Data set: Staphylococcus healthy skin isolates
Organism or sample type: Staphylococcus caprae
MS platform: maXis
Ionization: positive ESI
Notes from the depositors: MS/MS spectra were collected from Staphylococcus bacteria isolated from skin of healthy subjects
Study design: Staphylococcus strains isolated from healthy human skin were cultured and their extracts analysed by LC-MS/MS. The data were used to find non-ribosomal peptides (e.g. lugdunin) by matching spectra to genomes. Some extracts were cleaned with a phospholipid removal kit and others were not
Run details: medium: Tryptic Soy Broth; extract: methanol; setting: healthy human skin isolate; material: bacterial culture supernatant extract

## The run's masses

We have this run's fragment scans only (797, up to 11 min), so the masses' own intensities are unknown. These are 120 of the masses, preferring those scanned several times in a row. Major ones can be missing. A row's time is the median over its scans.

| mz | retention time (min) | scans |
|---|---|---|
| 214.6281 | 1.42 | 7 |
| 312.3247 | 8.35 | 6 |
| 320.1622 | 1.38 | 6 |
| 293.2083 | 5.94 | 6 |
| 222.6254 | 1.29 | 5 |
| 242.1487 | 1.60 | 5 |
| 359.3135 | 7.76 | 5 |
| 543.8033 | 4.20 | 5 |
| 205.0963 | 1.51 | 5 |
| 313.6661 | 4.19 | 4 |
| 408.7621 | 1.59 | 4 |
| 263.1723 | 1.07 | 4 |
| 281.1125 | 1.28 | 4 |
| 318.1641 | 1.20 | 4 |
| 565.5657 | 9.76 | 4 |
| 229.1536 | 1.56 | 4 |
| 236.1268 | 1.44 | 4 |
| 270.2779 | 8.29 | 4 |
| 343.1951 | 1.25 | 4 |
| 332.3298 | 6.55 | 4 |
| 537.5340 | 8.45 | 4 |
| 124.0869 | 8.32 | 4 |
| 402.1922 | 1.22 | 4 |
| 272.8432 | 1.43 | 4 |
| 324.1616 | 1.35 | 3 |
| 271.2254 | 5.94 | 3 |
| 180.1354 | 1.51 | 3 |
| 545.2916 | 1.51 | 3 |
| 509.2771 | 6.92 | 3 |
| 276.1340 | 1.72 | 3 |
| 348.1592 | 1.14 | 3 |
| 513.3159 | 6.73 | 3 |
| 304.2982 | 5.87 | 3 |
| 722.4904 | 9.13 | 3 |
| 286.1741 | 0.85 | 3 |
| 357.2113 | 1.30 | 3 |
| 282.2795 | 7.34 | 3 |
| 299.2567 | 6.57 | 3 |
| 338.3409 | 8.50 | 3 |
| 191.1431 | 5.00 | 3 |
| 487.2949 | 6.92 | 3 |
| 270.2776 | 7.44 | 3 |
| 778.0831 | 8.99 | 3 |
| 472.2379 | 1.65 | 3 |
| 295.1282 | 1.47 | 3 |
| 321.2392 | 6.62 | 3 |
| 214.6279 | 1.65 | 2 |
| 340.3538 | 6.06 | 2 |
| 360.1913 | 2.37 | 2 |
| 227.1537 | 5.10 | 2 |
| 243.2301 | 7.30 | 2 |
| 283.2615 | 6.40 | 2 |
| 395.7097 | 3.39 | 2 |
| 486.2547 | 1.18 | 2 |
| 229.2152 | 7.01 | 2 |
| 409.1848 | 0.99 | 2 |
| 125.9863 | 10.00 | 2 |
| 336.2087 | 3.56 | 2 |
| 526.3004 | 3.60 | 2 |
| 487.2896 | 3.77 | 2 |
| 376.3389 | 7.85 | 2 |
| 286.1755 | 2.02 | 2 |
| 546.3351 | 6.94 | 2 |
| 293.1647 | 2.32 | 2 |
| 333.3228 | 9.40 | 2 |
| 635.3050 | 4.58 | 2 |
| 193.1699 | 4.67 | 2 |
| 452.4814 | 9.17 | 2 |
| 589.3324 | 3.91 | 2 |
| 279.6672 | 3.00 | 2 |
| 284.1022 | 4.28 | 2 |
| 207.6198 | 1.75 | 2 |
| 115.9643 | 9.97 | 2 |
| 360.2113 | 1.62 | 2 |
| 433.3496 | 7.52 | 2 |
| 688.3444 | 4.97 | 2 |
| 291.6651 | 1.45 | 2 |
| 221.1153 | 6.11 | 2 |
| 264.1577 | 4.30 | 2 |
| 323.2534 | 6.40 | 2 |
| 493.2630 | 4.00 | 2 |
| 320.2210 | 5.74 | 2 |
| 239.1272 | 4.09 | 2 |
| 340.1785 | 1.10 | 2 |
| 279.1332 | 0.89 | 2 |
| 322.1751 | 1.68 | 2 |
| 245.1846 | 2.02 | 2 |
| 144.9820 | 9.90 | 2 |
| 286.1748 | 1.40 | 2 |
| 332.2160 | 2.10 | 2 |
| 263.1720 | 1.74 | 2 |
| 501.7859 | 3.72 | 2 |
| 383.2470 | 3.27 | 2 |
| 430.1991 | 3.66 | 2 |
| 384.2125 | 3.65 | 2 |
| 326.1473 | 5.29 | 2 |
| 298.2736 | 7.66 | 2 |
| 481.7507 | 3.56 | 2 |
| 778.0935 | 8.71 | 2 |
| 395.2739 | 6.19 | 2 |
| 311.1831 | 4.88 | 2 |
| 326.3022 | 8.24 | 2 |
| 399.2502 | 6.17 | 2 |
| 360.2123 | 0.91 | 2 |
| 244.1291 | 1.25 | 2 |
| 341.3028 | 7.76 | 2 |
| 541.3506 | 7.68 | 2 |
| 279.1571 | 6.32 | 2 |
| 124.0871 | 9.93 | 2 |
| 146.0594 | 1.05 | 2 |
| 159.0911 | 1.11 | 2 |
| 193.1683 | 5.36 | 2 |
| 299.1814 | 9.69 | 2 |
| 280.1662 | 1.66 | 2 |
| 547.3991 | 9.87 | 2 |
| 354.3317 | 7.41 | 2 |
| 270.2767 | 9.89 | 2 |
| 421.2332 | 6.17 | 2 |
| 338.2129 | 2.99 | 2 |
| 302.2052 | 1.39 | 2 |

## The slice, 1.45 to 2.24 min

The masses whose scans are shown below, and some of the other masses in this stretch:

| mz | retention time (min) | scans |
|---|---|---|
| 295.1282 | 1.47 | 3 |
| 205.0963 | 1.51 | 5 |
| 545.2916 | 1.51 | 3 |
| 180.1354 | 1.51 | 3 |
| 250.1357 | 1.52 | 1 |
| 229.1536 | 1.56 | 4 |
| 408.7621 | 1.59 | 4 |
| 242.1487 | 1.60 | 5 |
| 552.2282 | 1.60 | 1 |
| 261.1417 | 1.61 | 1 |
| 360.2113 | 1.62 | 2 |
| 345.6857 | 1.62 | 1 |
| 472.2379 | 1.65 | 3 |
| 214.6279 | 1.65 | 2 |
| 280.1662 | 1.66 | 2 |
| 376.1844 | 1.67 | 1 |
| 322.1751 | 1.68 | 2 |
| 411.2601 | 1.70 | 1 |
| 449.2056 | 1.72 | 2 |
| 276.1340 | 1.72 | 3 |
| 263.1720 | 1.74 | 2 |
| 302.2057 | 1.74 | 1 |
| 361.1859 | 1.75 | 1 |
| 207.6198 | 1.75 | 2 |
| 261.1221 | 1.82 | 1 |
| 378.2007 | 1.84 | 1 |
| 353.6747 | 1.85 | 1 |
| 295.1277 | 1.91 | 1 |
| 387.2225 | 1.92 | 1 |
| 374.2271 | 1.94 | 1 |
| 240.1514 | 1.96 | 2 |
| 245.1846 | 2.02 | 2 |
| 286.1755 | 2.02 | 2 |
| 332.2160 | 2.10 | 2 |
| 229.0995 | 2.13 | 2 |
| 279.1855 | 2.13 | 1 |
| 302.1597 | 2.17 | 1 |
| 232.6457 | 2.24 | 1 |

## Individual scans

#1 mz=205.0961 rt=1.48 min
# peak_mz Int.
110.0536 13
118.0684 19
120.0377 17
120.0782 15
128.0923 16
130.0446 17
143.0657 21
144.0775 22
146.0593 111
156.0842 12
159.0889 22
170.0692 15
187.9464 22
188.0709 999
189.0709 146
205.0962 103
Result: Likely Tryptophan, NC(Cc1c[nH]c2ccccc12)C(=O)O (C11H12N2O2, [M+H]+). This scan alone may not settle the call. Confidence 0.71.
Possible structures for C11H12N2O2 [M+H]+ (probability): 71% Tryptophan, NC(Cc1c[nH]c2ccccc12)C(=O)O; 29% none of these
Fragment ions: 146.0593 C9H8NO+; 188.0709 C11H10NO2+; 205.0962 precursor

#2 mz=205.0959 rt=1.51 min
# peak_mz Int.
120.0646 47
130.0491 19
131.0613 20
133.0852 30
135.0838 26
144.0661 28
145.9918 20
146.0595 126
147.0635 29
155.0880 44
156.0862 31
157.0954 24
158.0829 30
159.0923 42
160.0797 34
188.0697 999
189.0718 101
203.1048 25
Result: Likely Tryptophan, NC(Cc1c[nH]c2ccccc12)C(=O)O (C11H12N2O2, [M+H]+). Confidence 0.79. Class: Indoles and derivatives. This scan alone may not settle the call.
Possible structures for C11H12N2O2 [M+H]+ (probability): 79% Tryptophan, NC(Cc1c[nH]c2ccccc12)C(=O)O; 21% none of these
Fragment ions: 146.0595 C9H8NO+; 159.0923 C10H11N2+ tryptophan immonium; 188.0697 C11H10NO2+

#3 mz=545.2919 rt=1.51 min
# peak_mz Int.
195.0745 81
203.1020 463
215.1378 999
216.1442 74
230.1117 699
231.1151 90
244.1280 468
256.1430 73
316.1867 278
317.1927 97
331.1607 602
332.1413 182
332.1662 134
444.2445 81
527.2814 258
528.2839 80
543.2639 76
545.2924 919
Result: C23H41N6O9+; most likely C23H40N6O9 as [M+H]+. No structure assigned. Confidence 0.96.
Possible structures for C23H40N6O9 [M+H]+ (probability): 11% CC(C)C(NC(=O)C1CCCN1C(=O)C(NC(=O)C(CCC(N)=O)NC(=O)C(N)C(C)O)C(C)O)C(=O)O (in silico); 9% CCC(C)C(N)C(=O)NC(C(=O)NC(C(=O)NC(CC(N)=O)C(=O)N1CCCC1C(=O)O)C(C)O)C(C)O; 80% none of these
Fragment ions: 215.1378 C10H19N2O3+; 216.1442 C8H18N5O2+; 244.1280 C10H18N3O4+; 331.1607 C13H23N4O6+; 444.2445 C19H34N5O7+; 527.2814 C23H39N6O8+; 545.2924 precursor

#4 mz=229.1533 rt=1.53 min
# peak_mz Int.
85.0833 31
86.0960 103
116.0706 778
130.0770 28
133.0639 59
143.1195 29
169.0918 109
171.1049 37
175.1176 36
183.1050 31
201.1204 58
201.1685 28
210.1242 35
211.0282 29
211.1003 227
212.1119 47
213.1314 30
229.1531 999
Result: C11H21N2O3+; most likely C11H20N2O3 as [M+H]+. No structure assigned. Confidence 0.90. Class: Carboxylic acids and derivatives.
Fragment ions: 86.0960 C5H12N+; 116.0706 C5H10NO2+; 133.0639 C9H9O+; 229.1531 precursor

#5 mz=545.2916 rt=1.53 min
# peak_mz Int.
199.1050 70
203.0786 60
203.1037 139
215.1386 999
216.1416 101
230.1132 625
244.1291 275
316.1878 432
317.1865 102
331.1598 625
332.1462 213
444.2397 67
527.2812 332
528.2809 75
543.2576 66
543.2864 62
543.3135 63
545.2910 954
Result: C23H41N6O9+; most likely C23H40N6O9 as [M+H]+. No structure assigned. Confidence 0.94. Class: Carboxylic acids and derivatives.
Possible structures for C23H40N6O9 [M+H]+ (probability): 19% CC(C)C(NC(=O)C1CCCN1C(=O)C(NC(=O)C(CCC(N)=O)NC(=O)C(N)C(C)O)C(C)O)C(=O)O (in silico); 81% none of these
Fragment ions: 199.1050 C4H15N4O5+; 215.1386 C10H19N2O3+; 230.1132 C9H16N3O4+; 244.1291 C10H18N3O4+; 317.1865 C18H25N2O3+; 332.1462 C13H22N3O7+; 444.2397 C19H34N5O7+; 527.2812 C23H39N6O8+; 545.2910 precursor

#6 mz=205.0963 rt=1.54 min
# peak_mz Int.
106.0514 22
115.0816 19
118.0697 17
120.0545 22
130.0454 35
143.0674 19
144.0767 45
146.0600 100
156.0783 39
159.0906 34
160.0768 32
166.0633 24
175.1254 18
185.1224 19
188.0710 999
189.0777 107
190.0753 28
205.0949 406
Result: Likely Tryptophan, NC(Cc1c[nH]c2ccccc12)C(=O)O (C11H12N2O2, [M+H]+). Confidence 0.81. Class: Indoles and derivatives.
Possible structures for C11H12N2O2 [M+H]+ (probability): 81% Tryptophan, NC(Cc1c[nH]c2ccccc12)C(=O)O; 19% none of these
Fragment ions: 146.0600 C9H8NO+; 188.0710 C11H10NO2+; 205.0949 precursor

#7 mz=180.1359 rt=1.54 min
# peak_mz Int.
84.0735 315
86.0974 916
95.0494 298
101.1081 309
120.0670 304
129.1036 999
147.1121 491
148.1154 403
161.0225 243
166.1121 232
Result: Best ion formula, uncertain: C11H18NO+. This scan alone may not settle the call. Some main peaks are unassigned, so the spectrum may be mixed.

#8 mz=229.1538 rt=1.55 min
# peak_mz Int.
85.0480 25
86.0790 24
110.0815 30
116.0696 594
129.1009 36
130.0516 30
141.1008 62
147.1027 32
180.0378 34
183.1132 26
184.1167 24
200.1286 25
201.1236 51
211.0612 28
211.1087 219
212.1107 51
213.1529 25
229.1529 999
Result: C11H21N2O3+; most likely C11H20N2O3 as [M+H]+. No structure assigned. Confidence 0.91. Class: Carboxylic acids and derivatives.
Fragment ions: 116.0696 C5H10NO2+; 129.1009 C6H13N2O+; 141.1008 C7H13N2O+; 147.1027 C7H15O3+; 183.1132 C9H15N2O2+; 200.1286 C10H18NO3+; 201.1236 C9H17N2O3+; 229.1529 precursor

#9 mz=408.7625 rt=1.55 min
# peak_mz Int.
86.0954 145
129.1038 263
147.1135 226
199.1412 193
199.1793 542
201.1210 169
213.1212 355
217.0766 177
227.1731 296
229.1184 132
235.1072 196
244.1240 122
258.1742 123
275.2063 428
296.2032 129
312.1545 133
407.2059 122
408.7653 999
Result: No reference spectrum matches. Formula: undetermined. By mass alone: 129.1038 C6H13N2O+, 86.0954 C5H12N+. Often a marker: 86.0954 (leucine or isoleucine immonium); isomers are possible.

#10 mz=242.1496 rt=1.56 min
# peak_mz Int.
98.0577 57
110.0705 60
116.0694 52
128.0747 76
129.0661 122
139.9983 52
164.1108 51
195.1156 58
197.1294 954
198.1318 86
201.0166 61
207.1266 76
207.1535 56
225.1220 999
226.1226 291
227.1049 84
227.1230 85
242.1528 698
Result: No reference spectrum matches. Candidate ion formulas, none certain: C11H20N3O3+ 0.88. If right, neutral C11H19N3O3, [M+H]+. Under C11H20N3O3+: assigned ions: 225.1220 C11H17N2O3+, 197.1294 C10H17N2O2+, 129.0661 C5H9N2O2+, 116.0694 C5H10NO2+, 110.0705 C5H8N3+. Mass differences fit NH3 to 225.1220, CH3NO to 197.1294.

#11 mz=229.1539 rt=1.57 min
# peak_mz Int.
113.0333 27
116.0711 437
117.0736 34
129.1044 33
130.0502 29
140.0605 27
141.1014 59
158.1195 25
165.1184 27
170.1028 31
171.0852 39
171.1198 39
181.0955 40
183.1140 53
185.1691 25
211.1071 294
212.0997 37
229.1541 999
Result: C11H21N2O3+; most likely C11H20N2O3 as [M+H]+. No structure assigned. Confidence 0.90. Class: Carboxylic acids and derivatives. This scan alone may not settle the call.
Fragment ions: 113.0333 C4H5N2O2+; 116.0711 C5H10NO2+; 130.0502 C5H8NO3+; 141.1014 C7H13N2O+; 181.0955 C9H13N2O2+; 183.1140 C9H15N2O2+; 229.1541 precursor

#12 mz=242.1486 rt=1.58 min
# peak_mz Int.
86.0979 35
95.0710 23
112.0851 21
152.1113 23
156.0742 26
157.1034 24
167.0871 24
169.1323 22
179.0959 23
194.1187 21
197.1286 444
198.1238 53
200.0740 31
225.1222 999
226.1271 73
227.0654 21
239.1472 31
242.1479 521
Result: [M+H]+ of C11H19N3O3; a weak lead is CC(C)CC1NC(=O)C(CCC(N)=O)NC1=O or something close to it. Confidence 0.70. Class: Carboxylic acids and derivatives.
Fragment ions: 197.1286 C10H17N2O2+; 198.1238 C9H16N3O2+; 225.1222 C11H17N2O3+; 242.1479 precursor

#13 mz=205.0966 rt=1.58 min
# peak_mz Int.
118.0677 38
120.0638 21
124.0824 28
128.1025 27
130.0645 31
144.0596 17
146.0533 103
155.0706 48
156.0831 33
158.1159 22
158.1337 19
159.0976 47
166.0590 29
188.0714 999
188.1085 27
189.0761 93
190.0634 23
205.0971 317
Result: C11H13N2O2+; most likely C11H12N2O2 as [M+H]+. No structure assigned. This scan alone may not settle the call. Confidence 0.77.
Fragment ions: 188.0714 C11H10NO2+; 205.0971 precursor

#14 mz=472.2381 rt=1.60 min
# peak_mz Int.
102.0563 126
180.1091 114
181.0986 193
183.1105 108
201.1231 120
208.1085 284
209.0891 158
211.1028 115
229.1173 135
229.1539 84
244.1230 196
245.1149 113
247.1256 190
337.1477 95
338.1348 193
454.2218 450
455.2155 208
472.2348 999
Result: C20H34N5O8+; most likely C20H33N5O8 as [M+H]+. No structure assigned. Confidence 0.76.
Fragment ions: 102.0563 C4H8NO2+; 181.0986 C9H13N2O2+; 201.1231 C9H17N2O3+; 208.1085 C10H14N3O2+; 211.1028 C5H15N4O5+; 229.1173 C10H17N2O4+; 229.1539 C11H21N2O3+; 244.1230 C5H18N5O6+; 247.1256 C10H19N2O5+; 338.1348 C15H20N3O6+; 455.2155 C20H31N4O8+; 472.2348 precursor

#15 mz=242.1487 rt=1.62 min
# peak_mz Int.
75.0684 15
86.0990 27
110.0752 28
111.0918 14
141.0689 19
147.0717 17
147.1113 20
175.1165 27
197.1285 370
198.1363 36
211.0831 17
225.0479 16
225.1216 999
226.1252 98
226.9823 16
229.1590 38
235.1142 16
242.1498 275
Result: Likely CC(C)CC1NC(=O)C(CCC(N)=O)NC1=O or a close isomer (C11H19N3O3, [M+H]+). Confidence 0.71. Class: Carboxylic acids and derivatives.
Fragment ions: 197.1285 C10H17N2O2+; 225.1216 C11H17N2O3+; 242.1498 precursor

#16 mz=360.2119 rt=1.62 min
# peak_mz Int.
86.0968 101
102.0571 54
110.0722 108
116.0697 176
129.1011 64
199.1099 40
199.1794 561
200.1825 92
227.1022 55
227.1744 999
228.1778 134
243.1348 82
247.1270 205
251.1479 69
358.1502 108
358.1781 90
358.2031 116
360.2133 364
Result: C16H30N3O6+; most likely C16H29N3O6 as [M+H]+. No structure assigned. Confidence 0.96.
Possible structures for C16H29N3O6 [M+H]+ (probability): 11% Leu-Leu-Asp, CC(C)CC(N)C(=O)NC(CC(C)C)C(=O)NC(CC(=O)O)C(=O)O; 10% Ile-Ile-Asp, CCC(C)C(N)C(=O)NC(C(=O)NC(CC(=O)O)C(=O)O)C(C)CC; 10% Leu-Ile-Asp, CCC(C)C(NC(=O)C(N)CC(C)C)C(=O)NC(CC(=O)O)C(=O)O; 10% Ile-Leu-Asp, CCC(C)C(N)C(=O)NC(CC(C)C)C(=O)NC(CC(=O)O)C(=O)O; 59% none of these
Fragment ions: 86.0968 C5H12N+; 110.0722 C5H8N3+; 116.0697 C5H10NO2+; 129.1011 C6H13N2O+; 199.1794 C11H23N2O+; 227.1022 C10H15N2O4+; 227.1744 C12H23N2O2+; 243.1348 C11H19N2O4+; 247.1270 C10H19N2O5+; 251.1479 C11H23O6+; 360.2133 precursor

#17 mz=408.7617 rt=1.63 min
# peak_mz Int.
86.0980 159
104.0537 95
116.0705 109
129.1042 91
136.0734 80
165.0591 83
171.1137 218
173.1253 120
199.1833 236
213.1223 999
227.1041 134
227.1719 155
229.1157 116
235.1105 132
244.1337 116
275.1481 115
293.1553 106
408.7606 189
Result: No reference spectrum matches. Formula: undetermined. By mass alone: 116.0705 C5H10NO2+, 86.0980 C5H12N+. Often a marker: 86.0980 (leucine or isoleucine immonium); isomers are possible.

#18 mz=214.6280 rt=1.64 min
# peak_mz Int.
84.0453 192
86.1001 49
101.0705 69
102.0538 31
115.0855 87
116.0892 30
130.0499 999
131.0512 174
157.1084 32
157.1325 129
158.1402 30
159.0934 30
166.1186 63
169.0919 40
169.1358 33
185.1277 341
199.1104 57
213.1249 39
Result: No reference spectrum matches. Formula: undetermined.

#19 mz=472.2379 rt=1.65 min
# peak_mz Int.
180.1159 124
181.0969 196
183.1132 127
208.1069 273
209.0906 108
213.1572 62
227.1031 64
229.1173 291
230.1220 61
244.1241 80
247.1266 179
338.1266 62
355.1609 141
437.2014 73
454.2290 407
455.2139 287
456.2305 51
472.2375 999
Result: C20H34N5O8+; most likely C20H33N5O8 as [M+H]+. No structure assigned. This scan alone may not settle the call. Confidence 0.73.
Fragment ions: 181.0969 C9H13N2O2+; 183.1132 C9H15N2O2+; 208.1069 C10H14N3O2+; 209.0906 C10H13N2O3+; 227.1031 C10H15N2O4+; 229.1173 C10H17N2O4+; 244.1241 C5H18N5O6+; 247.1266 C10H19N2O5+; 355.1609 C15H23N4O6+; 437.2014 C20H29N4O7+; 454.2290 C20H32N5O7+; 455.2139 C20H31N4O8+; 472.2375 precursor

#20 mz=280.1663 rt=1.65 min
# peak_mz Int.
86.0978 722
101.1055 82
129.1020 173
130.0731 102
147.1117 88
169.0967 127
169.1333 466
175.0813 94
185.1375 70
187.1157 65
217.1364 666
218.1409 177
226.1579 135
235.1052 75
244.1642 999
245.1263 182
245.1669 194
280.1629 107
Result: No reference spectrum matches. Formula: undetermined. By mass alone: 101.1055 C5H13N2+, 86.0978 C5H12N+. Often a marker: 86.0978 (leucine or isoleucine immonium); isomers are possible.

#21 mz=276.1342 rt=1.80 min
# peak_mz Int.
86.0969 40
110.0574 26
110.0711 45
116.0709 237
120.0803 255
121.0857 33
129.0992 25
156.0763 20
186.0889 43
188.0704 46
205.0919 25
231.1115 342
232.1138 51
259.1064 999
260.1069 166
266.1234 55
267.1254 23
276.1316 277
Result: Ion formula C14H18N3O3+; adduct and structure open. Confidence 1.00. Class: Carboxylic acids and derivatives.
Fragment ions: 86.0969 C5H12N+; 110.0711 C5H8N3+; 116.0709 C5H10NO2+; 120.0803 C8H10N+; 188.0704 C11H10NO2+; 231.1115 C13H15N2O2+; 259.1064 C14H15N2O3+; 276.1316 precursor

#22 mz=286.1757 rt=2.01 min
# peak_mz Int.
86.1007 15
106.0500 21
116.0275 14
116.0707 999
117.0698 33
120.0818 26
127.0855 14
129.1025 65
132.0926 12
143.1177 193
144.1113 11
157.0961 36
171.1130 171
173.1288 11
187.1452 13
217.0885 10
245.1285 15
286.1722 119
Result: C13H24N3O4+; most likely C13H23N3O4 as [M+H]+. No structure assigned. Confidence 0.97.
Possible structures for C13H23N3O4 [M+H]+ (probability): 5% Ala-Val-Pro, CC(N)C(=O)NC(C(=O)N1CCCC1C(=O)O)C(C)C; 5% CC(C)CC(N)C(=O)NCC(=O)N1CCCC1C(=O)O; 4% Gly-Leu-Pro, CC(C)CC(NC(=O)CN)C(=O)N1CCCC1C(=O)O; 86% none of these
Fragment ions: 116.0707 C5H10NO2+; 129.1025 C6H13N2O+; 143.1177 C7H15N2O+; 171.1130 C8H15N2O2+

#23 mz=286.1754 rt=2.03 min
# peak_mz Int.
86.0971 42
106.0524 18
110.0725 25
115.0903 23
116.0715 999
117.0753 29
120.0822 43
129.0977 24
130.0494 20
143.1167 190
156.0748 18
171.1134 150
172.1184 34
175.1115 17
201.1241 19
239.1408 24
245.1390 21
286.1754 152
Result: C13H24N3O4+; most likely C13H23N3O4 as [M+H]+. No structure assigned. Confidence 0.94. Class: Carboxylic acids and derivatives.
Possible structures for C13H23N3O4 [M+H]+ (probability): 26% Gly-Leu-Pro, CC(C)CC(NC(=O)CN)C(=O)N1CCCC1C(=O)O; 11% Gly-Ile-Pro, CCC(C)C(NC(=O)CN)C(=O)N1CCCC1C(=O)O; 5% CC(C)CC(N)C(=O)NCC(=O)N1CCCC1C(=O)O; 58% none of these
Fragment ions: 86.0971 C5H12N+; 116.0715 C5H10NO2+; 120.0822 C8H10N+; 143.1167 C7H15N2O+; 171.1134 C8H15N2O2+; 286.1754 precursor

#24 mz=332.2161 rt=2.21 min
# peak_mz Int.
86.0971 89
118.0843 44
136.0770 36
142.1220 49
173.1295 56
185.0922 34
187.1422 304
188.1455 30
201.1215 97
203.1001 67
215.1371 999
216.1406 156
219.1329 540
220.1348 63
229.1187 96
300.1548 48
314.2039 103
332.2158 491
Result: C15H30N3O5+; most likely C15H29N3O5 as [M+H]+. No structure assigned. Confidence 0.96. Class: Polypeptides.
Possible structures for C15H29N3O5 [M+H]+ (probability): 18% Leu-Thr-Val, CC(C)CC(N)C(=O)NC(C(=O)NC(C(=O)O)C(C)C)C(C)O; 9% Ile-Thr-Val, CCC(C)C(N)C(=O)NC(C(=O)NC(C(=O)O)C(C)C)C(C)O; 73% none of these
Fragment ions: 86.0971 C5H12N+; 118.0843 C5H12NO2+; 142.1220 C8H16NO+; 173.1295 C8H17N2O2+; 187.1422 C9H19N2O2+; 201.1215 C9H17N2O3+; 203.1001 C8H15N2O4+; 215.1371 C10H19N2O3+; 219.1329 C9H19N2O4+; 229.1187 C10H17N2O4+; 314.2039 C15H28N3O4+

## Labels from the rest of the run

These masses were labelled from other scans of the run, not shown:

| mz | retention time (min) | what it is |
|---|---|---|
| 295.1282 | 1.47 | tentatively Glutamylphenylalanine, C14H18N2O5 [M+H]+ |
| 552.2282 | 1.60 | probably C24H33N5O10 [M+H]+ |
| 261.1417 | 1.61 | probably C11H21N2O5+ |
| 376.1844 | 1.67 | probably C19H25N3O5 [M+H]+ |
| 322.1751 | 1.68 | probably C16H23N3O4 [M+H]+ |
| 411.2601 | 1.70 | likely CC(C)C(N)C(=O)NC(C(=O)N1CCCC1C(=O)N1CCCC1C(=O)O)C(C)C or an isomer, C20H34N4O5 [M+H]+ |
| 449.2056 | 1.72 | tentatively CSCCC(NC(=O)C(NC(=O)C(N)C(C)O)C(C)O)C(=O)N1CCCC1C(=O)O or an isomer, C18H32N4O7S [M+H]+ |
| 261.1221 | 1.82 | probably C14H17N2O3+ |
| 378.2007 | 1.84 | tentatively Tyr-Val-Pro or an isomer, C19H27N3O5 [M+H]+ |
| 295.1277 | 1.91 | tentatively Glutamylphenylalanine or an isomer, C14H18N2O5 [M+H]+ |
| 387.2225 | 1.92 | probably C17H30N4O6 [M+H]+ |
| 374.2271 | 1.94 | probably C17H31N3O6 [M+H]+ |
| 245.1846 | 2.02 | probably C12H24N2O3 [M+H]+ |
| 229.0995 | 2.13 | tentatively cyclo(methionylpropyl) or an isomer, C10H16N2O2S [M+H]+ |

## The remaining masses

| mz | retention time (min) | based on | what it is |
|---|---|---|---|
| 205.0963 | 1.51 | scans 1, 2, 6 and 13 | likely Tryptophan, C11H12N2O2 [M+H]+ |
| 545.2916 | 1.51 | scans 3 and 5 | probably C23H40N6O9 [M+H]+ |
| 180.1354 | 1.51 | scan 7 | tentatively C11H18NO+ (the spectrum may be mixed) |
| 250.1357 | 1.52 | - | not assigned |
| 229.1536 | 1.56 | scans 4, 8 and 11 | probably C11H20N2O3 [M+H]+ |
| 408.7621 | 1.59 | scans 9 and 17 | not assigned |
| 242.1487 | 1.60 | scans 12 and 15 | likely CC(C)CC1NC(=O)C(CCC(N)=O)NC1=O or an isomer, C11H19N3O3 [M+H]+ |
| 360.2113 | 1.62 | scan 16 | probably C16H29N3O6 [M+H]+ |
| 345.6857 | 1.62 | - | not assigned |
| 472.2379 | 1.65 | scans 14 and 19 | probably C20H33N5O8 [M+H]+ |
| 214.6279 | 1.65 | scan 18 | not assigned |
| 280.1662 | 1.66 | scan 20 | not assigned |
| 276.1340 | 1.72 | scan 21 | C14H18N3O3+ |
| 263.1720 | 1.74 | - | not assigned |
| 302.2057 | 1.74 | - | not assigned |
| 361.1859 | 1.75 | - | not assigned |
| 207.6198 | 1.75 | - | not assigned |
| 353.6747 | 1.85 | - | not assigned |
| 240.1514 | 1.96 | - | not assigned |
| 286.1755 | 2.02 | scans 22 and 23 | probably C13H23N3O4 [M+H]+ |
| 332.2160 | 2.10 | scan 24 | probably C15H29N3O5 [M+H]+ |
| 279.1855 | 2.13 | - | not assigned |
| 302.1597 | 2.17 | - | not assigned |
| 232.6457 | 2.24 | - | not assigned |